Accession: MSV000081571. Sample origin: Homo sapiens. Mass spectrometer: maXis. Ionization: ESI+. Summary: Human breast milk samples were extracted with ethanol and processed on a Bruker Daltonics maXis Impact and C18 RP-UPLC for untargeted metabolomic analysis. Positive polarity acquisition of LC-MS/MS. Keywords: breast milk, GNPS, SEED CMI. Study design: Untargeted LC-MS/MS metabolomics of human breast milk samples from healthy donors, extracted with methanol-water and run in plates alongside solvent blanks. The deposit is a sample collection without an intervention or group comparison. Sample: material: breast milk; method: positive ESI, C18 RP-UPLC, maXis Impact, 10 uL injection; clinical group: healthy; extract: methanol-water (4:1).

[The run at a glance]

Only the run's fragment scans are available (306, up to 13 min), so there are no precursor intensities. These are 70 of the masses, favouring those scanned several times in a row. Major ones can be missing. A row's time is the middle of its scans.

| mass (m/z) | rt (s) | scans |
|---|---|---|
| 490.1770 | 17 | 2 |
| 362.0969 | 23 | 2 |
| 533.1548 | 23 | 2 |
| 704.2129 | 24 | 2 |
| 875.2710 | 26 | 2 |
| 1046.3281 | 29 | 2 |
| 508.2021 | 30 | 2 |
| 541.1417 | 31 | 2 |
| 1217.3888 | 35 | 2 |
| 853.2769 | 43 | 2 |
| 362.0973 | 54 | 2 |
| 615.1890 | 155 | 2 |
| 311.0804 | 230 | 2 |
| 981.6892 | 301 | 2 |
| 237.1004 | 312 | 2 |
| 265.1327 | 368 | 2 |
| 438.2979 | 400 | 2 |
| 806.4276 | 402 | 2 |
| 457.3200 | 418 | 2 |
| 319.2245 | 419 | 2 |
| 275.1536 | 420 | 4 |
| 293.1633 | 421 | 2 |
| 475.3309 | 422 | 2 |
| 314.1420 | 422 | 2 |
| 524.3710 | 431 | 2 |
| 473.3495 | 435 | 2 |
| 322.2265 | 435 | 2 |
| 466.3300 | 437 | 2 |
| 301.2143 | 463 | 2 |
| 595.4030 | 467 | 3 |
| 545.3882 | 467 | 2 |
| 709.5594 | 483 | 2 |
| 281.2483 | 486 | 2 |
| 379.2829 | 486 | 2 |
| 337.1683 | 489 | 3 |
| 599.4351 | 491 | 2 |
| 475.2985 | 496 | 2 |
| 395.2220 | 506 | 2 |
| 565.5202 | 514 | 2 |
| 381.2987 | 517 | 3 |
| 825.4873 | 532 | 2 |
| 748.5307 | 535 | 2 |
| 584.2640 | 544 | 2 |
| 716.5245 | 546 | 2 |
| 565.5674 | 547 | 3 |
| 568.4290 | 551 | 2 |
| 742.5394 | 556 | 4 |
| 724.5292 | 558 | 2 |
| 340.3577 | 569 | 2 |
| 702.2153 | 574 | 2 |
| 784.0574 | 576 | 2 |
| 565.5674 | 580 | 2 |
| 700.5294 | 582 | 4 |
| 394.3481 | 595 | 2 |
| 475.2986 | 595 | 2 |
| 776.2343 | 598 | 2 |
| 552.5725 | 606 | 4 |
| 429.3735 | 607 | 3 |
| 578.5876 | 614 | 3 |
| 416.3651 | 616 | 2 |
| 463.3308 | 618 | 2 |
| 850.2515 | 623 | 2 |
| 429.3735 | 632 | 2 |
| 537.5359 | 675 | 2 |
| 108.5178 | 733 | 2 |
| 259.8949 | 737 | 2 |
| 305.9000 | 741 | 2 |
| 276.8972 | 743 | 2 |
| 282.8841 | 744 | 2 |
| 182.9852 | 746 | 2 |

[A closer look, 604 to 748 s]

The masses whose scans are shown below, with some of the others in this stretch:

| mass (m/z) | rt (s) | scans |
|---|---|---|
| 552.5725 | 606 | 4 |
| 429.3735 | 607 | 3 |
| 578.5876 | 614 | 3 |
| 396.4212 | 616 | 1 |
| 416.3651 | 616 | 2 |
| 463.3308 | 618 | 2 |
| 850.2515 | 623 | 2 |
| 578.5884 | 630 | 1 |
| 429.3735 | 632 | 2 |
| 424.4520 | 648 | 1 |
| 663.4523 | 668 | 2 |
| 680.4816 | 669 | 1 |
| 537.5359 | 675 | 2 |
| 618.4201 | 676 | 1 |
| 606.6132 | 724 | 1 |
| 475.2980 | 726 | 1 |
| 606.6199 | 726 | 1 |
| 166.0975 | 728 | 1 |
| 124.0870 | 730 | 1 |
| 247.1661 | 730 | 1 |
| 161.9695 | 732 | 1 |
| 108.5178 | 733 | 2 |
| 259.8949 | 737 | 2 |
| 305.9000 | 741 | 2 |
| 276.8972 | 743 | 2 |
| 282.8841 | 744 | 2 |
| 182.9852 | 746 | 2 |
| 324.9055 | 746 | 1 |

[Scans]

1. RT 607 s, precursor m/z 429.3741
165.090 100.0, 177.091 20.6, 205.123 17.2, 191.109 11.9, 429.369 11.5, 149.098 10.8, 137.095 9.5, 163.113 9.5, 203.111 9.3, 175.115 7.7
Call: The ion is C29H49O2+. A better scan would help confirm this. (p = 0.96)

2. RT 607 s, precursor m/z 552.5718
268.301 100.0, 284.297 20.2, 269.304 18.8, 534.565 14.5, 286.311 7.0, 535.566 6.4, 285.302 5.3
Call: Ion formula probably C36H74NO2+. A better scan would help confirm this. (p = 0.85)

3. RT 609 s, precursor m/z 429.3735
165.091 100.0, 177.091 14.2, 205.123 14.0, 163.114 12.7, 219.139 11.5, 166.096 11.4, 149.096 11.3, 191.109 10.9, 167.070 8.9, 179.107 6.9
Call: The ion is C29H49O2+. A better scan would help confirm this. (p = 0.95)

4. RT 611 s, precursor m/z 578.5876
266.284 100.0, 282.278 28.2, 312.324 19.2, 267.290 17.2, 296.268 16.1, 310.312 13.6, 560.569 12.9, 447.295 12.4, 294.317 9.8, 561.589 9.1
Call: Assigned product ions: 282.278 C18H36NO+, 266.284 C18H36N+. Ion formula probably C38H76NO2+. (p = 0.80)

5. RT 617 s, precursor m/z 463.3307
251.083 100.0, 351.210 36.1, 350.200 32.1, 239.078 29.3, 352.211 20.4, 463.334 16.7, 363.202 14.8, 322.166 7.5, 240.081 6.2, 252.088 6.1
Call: Ion formula probably C30H43N2O2+. A better scan would help confirm this. (p = 0.71).
Ranked candidates for C30H42N2O2 [M+H]+: 18% 1,4-bis(octylamino)anthracene-9,10-dione, CCCCCCCCNc1ccc(NCCCCCCCC)c2c1C(=O)c1ccccc1C2=O; 3% 1-(2-ethylhexylamino)-4-(octylamino)anthracene-9,10-dione, CCCCCCCCNc1ccc(NCC(CC)CCCC)c2c1C(=O)c1ccccc1C2=O; 79% other

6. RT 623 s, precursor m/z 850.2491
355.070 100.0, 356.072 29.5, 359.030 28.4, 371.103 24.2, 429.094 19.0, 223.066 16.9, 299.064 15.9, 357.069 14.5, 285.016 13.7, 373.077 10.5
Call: Likely siloxane background ion. (p = 0.95)

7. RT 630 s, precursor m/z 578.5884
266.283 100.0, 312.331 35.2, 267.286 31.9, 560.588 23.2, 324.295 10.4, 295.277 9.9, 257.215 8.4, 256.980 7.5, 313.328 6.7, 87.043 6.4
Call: The ion is C38H76NO2+. A better scan would help confirm this. Some main peaks are unassigned, so the spectrum may be mixed.

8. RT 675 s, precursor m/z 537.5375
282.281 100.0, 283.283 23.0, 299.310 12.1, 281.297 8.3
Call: Assigned product ions: 282.281 C18H36NO+, 281.297 C18H37N2+. [M+H]+ of C34H68N2O2; a weak lead is N-[2-(hexadecanoylamino)ethyl]hexadecanamide, CCCCCCCCCCCCCCCC(=O)NCCNC(=O)CCCCCCCCCCCCCCC or something close to it. (p = 0.67) Class: Fatty Acyls.

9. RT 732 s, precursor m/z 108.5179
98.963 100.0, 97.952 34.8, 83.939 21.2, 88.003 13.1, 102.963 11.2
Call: Likely inorganic or metal-containing ion. A better scan would help confirm this. (p = 0.73)

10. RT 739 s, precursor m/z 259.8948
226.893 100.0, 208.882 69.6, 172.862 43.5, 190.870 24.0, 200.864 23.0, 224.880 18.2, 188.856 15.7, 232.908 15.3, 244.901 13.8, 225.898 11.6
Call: Likely inorganic or metal-containing ion. (p = 0.65)

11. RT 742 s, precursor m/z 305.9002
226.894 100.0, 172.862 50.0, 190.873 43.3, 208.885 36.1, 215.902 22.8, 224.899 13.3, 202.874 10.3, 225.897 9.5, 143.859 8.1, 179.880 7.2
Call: Likely inorganic or metal-containing ion. (p = 0.80)

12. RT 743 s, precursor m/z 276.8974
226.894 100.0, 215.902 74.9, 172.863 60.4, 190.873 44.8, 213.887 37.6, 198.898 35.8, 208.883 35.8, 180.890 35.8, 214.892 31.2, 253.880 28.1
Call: Likely inorganic or metal-containing ion. (p = 0.80)

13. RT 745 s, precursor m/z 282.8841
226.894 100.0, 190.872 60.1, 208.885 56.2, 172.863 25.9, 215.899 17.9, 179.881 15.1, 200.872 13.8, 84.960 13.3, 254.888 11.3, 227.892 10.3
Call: Likely inorganic or metal-containing ion. (p = 0.80)

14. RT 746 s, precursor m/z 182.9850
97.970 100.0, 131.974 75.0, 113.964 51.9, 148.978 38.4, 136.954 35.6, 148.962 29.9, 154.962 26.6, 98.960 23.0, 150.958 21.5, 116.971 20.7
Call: Likely inorganic or metal-containing ion. (p = 0.80)

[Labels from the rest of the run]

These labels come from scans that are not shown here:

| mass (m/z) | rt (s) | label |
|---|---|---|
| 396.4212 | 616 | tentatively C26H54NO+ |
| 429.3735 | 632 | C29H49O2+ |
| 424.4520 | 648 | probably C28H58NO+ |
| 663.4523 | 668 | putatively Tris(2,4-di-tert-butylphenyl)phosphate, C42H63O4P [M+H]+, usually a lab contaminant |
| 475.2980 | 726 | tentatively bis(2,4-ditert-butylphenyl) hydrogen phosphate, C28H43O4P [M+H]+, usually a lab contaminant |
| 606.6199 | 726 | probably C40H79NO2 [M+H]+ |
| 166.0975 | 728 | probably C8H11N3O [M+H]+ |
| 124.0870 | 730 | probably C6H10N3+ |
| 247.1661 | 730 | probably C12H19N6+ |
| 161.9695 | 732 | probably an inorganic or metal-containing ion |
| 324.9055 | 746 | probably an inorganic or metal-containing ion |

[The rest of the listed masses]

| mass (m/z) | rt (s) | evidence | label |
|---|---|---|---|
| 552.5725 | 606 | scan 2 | tentatively C36H74NO2+ |
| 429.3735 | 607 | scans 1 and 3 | probably C29H49O2+ |
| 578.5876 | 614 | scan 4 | tentatively C38H76NO2+ |
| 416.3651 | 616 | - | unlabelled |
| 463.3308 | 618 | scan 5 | tentatively C30H43N2O2+ |
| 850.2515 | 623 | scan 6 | probably a siloxane background ion |
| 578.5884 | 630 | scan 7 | probably C38H76NO2+ (the spectrum may be mixed) |
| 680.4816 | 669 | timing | probably [M+NH4]+ of the molecule that gives 663.4523 (putatively Tris(2,4-di-tert-butylphenyl)phosphate), usually a lab contaminant |
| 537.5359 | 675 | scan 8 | tentatively N-[2-(hexadecanoylamino)ethyl]hexadecanamide or an isomer, C34H68N2O2 [M+H]+, usually a lab contaminant |
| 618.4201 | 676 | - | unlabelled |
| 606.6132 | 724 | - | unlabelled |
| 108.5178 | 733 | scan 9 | probably an inorganic or metal-containing ion |
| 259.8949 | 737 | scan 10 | probably an inorganic or metal-containing ion |
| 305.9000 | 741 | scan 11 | probably an inorganic or metal-containing ion |
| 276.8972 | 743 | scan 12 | probably an inorganic or metal-containing ion |
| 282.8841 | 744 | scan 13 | probably an inorganic or metal-containing ion |
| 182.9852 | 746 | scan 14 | probably an inorganic or metal-containing ion |

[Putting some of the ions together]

- At 668 s, 2 masses probably come from one molecule, putatively Tris(2,4-di-tert-butylphenyl)phosphate (C42H63O4P), usually a lab contaminant: 663.4523 [M+H]+ and 680.4816 [M+NH4]+.